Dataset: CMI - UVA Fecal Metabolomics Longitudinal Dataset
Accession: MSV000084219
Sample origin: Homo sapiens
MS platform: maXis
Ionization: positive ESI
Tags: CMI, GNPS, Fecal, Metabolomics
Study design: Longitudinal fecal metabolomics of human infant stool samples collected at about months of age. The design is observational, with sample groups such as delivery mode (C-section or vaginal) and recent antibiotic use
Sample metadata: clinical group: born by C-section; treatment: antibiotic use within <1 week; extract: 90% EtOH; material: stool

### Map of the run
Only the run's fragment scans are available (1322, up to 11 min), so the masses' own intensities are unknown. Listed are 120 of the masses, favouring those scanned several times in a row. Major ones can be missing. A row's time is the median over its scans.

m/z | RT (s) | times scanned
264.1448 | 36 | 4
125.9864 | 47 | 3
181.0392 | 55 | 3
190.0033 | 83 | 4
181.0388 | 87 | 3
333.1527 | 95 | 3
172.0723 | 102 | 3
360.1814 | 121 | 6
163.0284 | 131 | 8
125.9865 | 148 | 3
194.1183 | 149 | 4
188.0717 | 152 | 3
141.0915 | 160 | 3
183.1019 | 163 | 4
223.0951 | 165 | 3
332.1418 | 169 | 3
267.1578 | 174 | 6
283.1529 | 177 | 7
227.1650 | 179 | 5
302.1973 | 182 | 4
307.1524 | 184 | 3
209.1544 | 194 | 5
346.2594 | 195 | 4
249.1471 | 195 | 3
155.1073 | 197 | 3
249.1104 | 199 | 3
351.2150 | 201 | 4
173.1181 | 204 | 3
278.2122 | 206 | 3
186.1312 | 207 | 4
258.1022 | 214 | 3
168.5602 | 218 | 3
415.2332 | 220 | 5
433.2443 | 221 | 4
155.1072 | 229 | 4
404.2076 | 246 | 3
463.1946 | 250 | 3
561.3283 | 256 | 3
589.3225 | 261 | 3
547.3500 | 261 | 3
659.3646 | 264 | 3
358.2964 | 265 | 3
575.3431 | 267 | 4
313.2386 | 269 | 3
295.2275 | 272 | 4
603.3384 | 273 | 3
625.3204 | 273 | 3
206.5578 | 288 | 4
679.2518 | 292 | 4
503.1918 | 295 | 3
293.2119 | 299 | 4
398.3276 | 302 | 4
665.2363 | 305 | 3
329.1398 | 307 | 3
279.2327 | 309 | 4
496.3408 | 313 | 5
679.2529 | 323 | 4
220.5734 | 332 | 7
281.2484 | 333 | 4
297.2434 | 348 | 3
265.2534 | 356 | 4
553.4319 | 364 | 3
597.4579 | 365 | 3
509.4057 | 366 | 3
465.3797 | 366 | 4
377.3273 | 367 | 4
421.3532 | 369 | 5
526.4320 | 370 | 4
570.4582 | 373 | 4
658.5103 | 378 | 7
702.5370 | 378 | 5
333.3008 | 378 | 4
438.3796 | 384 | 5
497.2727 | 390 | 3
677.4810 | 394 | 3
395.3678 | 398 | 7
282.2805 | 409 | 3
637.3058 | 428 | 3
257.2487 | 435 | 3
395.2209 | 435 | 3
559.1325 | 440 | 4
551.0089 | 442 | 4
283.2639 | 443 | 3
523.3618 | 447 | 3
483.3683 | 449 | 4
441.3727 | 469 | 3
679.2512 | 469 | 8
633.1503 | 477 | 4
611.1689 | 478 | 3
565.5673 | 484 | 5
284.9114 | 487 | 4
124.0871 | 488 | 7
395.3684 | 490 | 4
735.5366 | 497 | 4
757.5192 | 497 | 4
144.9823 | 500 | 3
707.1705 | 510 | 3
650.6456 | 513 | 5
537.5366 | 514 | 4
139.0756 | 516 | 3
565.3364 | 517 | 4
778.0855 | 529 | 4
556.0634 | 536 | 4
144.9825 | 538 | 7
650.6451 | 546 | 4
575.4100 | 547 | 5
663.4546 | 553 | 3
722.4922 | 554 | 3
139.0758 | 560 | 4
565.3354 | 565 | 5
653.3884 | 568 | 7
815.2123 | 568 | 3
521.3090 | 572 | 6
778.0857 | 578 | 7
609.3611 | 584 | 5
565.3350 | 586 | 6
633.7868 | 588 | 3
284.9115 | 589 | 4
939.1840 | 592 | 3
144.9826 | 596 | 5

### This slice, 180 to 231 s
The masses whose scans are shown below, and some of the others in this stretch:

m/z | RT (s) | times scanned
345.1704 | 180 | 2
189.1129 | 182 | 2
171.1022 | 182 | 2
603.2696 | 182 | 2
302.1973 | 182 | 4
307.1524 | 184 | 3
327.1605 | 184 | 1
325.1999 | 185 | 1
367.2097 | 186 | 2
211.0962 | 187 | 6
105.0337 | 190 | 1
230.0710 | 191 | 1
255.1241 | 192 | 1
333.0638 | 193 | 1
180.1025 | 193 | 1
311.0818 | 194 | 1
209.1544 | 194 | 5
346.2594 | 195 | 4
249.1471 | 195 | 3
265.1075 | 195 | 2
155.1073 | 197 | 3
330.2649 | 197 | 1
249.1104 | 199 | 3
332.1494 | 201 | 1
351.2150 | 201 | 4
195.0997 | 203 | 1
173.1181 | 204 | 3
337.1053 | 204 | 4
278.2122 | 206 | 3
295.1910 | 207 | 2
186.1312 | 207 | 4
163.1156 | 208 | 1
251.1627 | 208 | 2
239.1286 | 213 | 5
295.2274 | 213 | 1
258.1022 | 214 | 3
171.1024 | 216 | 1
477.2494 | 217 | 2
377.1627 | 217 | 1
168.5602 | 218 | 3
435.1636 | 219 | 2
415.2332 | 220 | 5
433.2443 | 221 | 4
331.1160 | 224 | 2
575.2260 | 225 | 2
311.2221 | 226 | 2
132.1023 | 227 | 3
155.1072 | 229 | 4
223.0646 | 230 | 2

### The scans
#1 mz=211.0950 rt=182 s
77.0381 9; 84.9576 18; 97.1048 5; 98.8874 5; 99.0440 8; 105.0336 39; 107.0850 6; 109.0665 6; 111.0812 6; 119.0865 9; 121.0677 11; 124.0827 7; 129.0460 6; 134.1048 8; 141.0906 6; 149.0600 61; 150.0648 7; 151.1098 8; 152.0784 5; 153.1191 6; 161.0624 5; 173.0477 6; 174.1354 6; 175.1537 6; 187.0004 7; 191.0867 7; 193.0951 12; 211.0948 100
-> Tentative composition C9H16NaO4+. This scan alone may not settle the call.

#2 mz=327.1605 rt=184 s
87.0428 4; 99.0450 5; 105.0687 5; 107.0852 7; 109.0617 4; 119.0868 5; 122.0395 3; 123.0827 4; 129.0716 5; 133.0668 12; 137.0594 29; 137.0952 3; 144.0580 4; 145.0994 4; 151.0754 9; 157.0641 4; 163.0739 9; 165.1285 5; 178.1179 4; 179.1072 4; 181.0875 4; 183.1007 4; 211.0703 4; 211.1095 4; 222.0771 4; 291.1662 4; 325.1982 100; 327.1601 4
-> Peaks explained: 151.0754 C9H11O2+, 137.0594 C8H9O2+. Likely formula C20H22O4 ([M+H]+, ion C20H23O4+). Much of the strong signal is not assigned to this ion.

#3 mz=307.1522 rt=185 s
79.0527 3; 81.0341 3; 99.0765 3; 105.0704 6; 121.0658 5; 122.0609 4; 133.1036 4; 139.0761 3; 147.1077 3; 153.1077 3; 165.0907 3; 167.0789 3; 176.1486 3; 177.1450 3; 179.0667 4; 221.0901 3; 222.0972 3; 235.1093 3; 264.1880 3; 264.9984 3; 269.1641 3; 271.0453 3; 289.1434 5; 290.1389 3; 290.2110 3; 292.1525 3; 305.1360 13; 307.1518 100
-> Fragment formulas: 289.1434 C15H22NaO4+, 105.0704 C8H9+. Tentative composition C15H24NaO5+.

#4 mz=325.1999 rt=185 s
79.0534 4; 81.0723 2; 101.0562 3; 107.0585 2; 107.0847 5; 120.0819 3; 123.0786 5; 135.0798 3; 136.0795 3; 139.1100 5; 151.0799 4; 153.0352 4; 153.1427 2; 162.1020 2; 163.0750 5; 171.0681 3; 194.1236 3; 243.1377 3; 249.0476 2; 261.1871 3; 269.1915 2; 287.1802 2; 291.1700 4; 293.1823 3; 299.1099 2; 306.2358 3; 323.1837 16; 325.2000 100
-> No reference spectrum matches. Formula: undetermined. Fragments with one fitting formula: 120.0819 C8H10N+.

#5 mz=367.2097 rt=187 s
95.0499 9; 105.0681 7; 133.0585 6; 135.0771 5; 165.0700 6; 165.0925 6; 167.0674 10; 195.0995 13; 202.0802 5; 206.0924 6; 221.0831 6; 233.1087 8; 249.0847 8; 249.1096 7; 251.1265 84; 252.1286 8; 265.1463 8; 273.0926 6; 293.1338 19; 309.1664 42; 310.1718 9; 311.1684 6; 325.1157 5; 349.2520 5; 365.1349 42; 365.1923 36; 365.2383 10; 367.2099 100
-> Fragment formulas: 309.1664 C15H26NaO5+, 251.1265 C12H20NaO4+. Tentative composition C18H32NaO6+. Estimated probability 0.83.

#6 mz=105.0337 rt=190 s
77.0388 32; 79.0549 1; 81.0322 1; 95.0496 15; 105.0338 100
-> The ion is C7H5O+. This scan alone may not settle the call. Estimated probability 0.94.
Structure candidates for C7H4O [M+H]+, most likely first: bicyclo[3.1.0]hexa-1,3,5-triene-2-carbaldehyde, O=Cc1ccc2cc1-2: 0.06 | bicyclo[2.2.1]hepta-1(6),3,5-trien-2-one, O=C1C=C2C=C=C1C2: 0.04 | hept-1-en-3,5-diyn-1-one, CC#CC#CC=C=O: 0.03 | none of these: 0.87

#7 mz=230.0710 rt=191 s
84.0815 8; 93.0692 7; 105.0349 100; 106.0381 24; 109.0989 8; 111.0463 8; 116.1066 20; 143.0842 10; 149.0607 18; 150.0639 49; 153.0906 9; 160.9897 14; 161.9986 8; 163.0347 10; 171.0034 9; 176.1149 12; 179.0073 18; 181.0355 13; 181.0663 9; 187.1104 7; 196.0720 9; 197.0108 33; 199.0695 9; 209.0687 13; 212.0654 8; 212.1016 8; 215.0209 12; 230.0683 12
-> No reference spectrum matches. Formula: undetermined. Fragments with one fitting formula: 84.0815 C5H10N+.

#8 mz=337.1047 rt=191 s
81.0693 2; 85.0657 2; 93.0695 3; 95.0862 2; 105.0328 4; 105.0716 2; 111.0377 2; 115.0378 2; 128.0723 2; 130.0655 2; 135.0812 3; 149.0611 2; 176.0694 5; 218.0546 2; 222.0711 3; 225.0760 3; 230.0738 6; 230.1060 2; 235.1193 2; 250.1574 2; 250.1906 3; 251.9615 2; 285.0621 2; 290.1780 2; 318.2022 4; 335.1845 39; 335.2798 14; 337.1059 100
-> Tentative composition C18H18NaO5+. This scan alone may not settle the call.

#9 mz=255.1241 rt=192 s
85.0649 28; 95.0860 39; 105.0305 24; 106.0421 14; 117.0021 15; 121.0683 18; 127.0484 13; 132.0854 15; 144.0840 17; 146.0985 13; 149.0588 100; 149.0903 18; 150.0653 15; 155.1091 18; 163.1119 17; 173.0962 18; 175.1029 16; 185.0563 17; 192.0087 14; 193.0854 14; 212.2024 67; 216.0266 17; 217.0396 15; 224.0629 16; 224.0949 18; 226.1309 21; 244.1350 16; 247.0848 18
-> Tentative composition C13H19O5+. This scan alone may not settle the call. Much of the strong signal is not assigned to this ion.

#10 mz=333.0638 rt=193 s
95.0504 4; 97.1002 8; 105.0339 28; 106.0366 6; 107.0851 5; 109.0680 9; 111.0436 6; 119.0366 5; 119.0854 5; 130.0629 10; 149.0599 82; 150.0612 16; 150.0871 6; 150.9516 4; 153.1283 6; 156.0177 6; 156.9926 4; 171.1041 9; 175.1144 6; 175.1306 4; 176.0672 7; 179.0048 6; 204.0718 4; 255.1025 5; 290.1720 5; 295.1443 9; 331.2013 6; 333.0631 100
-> Tentatively Sulfadimethoxine, COc1cc(NS(=O)(=O)c2ccc(N)cc2)nc(OC)n1 (C12H14N4O4S, [M+Na]+). Estimated probability 0.68. Likely class: Benzene and substituted derivatives. Another ion of the same compound would help confirm this.

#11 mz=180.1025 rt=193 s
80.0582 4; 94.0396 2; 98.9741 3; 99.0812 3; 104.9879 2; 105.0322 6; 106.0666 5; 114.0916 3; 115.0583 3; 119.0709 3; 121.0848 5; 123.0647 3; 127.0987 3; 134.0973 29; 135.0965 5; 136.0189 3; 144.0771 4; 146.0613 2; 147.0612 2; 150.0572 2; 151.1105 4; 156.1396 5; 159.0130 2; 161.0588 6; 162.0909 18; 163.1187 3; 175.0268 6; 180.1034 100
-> Assigned ions: 162.0909 C10H12NO+, 134.0973 C9H12N+. Likely formula C10H13NO2 ([M+H]+, ion C10H14NO2+).

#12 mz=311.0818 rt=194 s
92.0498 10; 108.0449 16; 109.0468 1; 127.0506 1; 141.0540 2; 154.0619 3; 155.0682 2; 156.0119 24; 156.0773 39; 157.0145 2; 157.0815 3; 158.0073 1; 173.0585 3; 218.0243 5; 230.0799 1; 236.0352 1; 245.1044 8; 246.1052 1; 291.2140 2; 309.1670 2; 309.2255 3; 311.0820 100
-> Elutes with scan 10, and the two masses fit one molecule, C12H14N4O4S, as [M+Na]+ there and [M+H]+ here. Assigned ions: 245.1044 C12H13N4O2+, 218.0243 C6H8N3O4S+, 156.0773 C6H10N3O2+, 156.0119 C6H6NO2S+, 108.0449 C6H6NO+, 92.0498 C6H6N+. Likely Sulfadimethoxine, COc1cc(NS(=O)(=O)c2ccc(N)cc2)nc(OC)n1 (C12H14N4O4S, [M+H]+). Estimated probability 0.79. Likely class: Benzene and substituted derivatives.
Structure candidates for C12H14N4O4S [M+H]+, most likely first: Sulfadimethoxine, COc1cc(NS(=O)(=O)c2ccc(N)cc2)nc(OC)n1: 0.79 | sulphamoprine, COc1cc(OC)nc(NS(=O)(=O)c2ccc(N)cc2)n1: 0.09 | Sulfadoxine, COc1ncnc(NS(=O)(=O)c2ccc(N)cc2)c1OC: 0.05 | none of these: 0.07

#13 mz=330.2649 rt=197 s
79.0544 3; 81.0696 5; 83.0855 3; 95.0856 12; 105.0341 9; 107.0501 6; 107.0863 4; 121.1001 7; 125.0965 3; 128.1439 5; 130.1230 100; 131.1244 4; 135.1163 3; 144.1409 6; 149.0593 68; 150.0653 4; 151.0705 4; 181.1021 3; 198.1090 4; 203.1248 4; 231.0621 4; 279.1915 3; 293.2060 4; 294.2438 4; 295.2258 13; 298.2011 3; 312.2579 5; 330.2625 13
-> Fragments: 295.2258 C18H31O3+, 149.0593 C9H9O2+, 130.1230 C7H16NO+, 107.0501 C7H7O+, 105.0341 C7H5O+, 95.0856 C7H11+. The ion is C18H36NO4+. Estimated probability 0.97.

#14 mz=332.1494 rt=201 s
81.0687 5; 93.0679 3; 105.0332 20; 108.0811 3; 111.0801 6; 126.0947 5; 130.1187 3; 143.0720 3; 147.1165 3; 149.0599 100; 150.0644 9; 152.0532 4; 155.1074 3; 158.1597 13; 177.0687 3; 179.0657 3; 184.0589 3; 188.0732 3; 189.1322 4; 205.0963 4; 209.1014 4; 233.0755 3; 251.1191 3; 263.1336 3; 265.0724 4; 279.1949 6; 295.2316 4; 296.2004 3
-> Peaks explained: 149.0599 C9H9O2+, 111.0801 C7H11O+, 105.0332 C7H5O+. The ion is C18H22NO5+. Estimated probability 0.97.

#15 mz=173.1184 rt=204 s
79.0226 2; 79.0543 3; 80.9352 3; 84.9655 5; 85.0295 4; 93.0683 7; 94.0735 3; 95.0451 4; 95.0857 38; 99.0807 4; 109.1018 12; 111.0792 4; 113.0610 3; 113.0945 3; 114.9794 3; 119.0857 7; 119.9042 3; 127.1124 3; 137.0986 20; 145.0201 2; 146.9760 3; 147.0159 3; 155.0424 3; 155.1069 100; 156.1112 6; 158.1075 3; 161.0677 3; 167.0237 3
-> Fragments: 155.1069 C9H15O2+, 119.0857 C9H11+, 109.1018 C8H13+, 99.0807 C6H11O+, 95.0857 C7H11+, 85.0295 C4H5O2+. Likely formula C9H16O3 ([M+H]+, ion C9H17O3+). Estimated probability 0.94.
Structure candidates for C9H16O3 [M+H]+, most likely first: 4-oxononanoic acid, CCCCCC(=O)CCC(=O)O: 0.20 | 6-(2-hydroxybutyl)oxan-2-one, CCC(O)CC1CCCC(=O)O1: 0.06 | none of these: 0.74

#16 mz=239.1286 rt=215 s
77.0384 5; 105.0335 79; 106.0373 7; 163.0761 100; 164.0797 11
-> Likely formula C13H18O4 ([M+H]+, ion C13H19O4+). Estimated probability 1.00. Likely class: Benzene and substituted derivatives.

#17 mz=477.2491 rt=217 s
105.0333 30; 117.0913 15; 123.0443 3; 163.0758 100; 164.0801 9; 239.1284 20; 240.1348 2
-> Peaks explained: 239.1284 C13H19O4+, 163.0758 C10H11O2+, 117.0913 C6H13O2+, 105.0333 C7H5O+. The ion is C26H37O8+. Estimated probability 0.99. Likely class: Benzene and substituted derivatives.

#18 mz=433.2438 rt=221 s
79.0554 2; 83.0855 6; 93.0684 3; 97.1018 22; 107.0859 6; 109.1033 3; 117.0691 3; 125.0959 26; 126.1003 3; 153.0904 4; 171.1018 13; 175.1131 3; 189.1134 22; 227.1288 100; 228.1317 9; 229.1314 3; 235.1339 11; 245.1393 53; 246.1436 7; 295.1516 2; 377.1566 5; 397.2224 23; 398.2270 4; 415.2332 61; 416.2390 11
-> Assigned product ions: 415.2332 C21H35O8+, 245.1393 C12H21O5+, 227.1288 C12H19O4+. Tentative composition C21H37O9+.

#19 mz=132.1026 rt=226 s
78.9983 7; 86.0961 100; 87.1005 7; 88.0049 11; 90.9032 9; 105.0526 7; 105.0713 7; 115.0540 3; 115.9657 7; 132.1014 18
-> Likely formula C6H13NO2 ([M+H]+, ion C6H14NO2+). Estimated probability 0.94. Likely class: Carboxylic acids and derivatives.
Structure candidates for C6H13NO2 [M+H]+, most likely first: Leucine, CC(C)CC(N)C(=O)O: 0.13 | Isoleucine, CCC(C)C(N)C(=O)O: 0.06 | Norleucine, CCCCC(N)C(=O)O: 0.04 | none of these: 0.77

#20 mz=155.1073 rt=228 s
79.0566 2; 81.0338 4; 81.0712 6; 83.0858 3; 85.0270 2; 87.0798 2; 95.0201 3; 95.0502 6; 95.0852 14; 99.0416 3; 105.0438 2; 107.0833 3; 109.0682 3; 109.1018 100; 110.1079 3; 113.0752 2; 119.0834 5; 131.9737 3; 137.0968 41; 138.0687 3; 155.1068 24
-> Peaks explained: 137.0968 C9H13O+, 109.1018 C8H13+. Likely formula C9H14O2 ([M+H]+, ion C9H15O2+). Estimated probability 0.96.
Structure candidates for C9H14O2 [M+H]+, most likely first: 2-nonen-4-olide, CCCCCC1C=CC(=O)O1: 0.43 | 2-butan-2-yl-2,3-dihydropyran-6-one, CCC(C)C1CC=CC(=O)O1: 0.05 | 2-butyl-3-methyl-2H-furan-5-one, CCCCC1OC(=O)C=C1C: 0.03 | none of these: 0.49

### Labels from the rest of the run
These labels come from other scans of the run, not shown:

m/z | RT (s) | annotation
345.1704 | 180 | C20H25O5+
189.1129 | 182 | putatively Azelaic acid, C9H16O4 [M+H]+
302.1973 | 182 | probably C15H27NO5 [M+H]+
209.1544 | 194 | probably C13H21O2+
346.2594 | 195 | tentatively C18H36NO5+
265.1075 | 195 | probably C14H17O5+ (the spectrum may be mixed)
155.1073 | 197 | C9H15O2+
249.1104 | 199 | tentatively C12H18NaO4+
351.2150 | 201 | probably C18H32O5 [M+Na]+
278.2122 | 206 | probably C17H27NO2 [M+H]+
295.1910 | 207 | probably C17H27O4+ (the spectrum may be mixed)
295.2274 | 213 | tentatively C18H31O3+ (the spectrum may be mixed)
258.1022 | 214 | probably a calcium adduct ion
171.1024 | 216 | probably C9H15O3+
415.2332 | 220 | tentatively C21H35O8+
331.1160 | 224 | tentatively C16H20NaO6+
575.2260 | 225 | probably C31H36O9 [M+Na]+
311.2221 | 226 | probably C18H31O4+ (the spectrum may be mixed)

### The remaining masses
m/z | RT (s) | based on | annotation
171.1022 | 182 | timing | probably [M+H-H2O]+ of the molecule that gives 189.1129 (putatively Azelaic acid)
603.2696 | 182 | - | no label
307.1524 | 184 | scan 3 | tentatively C15H24NaO5+
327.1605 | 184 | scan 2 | probably C20H22O4 [M+H]+ (the spectrum may be mixed)
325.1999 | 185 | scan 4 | no label
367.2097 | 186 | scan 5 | tentatively C18H32NaO6+
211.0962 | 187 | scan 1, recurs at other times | tentatively C9H16NaO4+ (perhaps background, or a peak's tail)
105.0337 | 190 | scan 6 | probably C7H5O+
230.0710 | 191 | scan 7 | no label
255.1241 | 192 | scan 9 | tentatively C13H19O5+ (the spectrum may be mixed)
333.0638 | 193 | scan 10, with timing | probably [M+Na]+ of the molecule that gives 311.0818 (likely Sulfadimethoxine), often an added standard
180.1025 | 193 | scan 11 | probably C10H13NO2 [M+H]+
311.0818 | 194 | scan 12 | likely Sulfadimethoxine, C12H14N4O4S [M+H]+, often an added standard
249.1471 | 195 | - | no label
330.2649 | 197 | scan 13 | C18H36NO4+
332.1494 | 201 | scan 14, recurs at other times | C18H22NO5+ (perhaps background, or a peak's tail)
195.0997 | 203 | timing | probably [M+Na]+ of the molecule that gives 173.1181 (C9H16O3)
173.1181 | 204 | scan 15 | probably C9H16O3 [M+H]+
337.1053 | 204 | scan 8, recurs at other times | tentatively C18H18NaO5+ (perhaps background, or a peak's tail)
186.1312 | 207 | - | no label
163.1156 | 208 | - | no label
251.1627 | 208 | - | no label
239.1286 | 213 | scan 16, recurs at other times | probably C13H18O4 [M+H]+ (perhaps background, or a peak's tail)
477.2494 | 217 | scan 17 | C26H37O8+
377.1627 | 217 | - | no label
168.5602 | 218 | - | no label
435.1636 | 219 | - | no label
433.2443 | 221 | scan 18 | tentatively C21H37O9+
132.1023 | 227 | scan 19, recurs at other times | probably C6H13NO2 [M+H]+ (perhaps background, or a peak's tail)
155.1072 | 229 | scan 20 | probably C9H14O2 [M+H]+
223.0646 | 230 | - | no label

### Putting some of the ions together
- At 182 s, 2 masses probably come from one molecule, putatively Azelaic acid (C9H16O4): 189.1129 [M+H]+ and 171.1022 [M+H-H2O]+.
- At 194 s, 2 masses probably come from one molecule, likely Sulfadimethoxine (C12H14N4O4S), often an added standard: 311.0818 [M+H]+ and 333.0638 [M+Na]+.
- At 204 s, 2 masses probably come from one molecule, C9H16O3: 173.1181 [M+H]+ and 195.0997 [M+Na]+.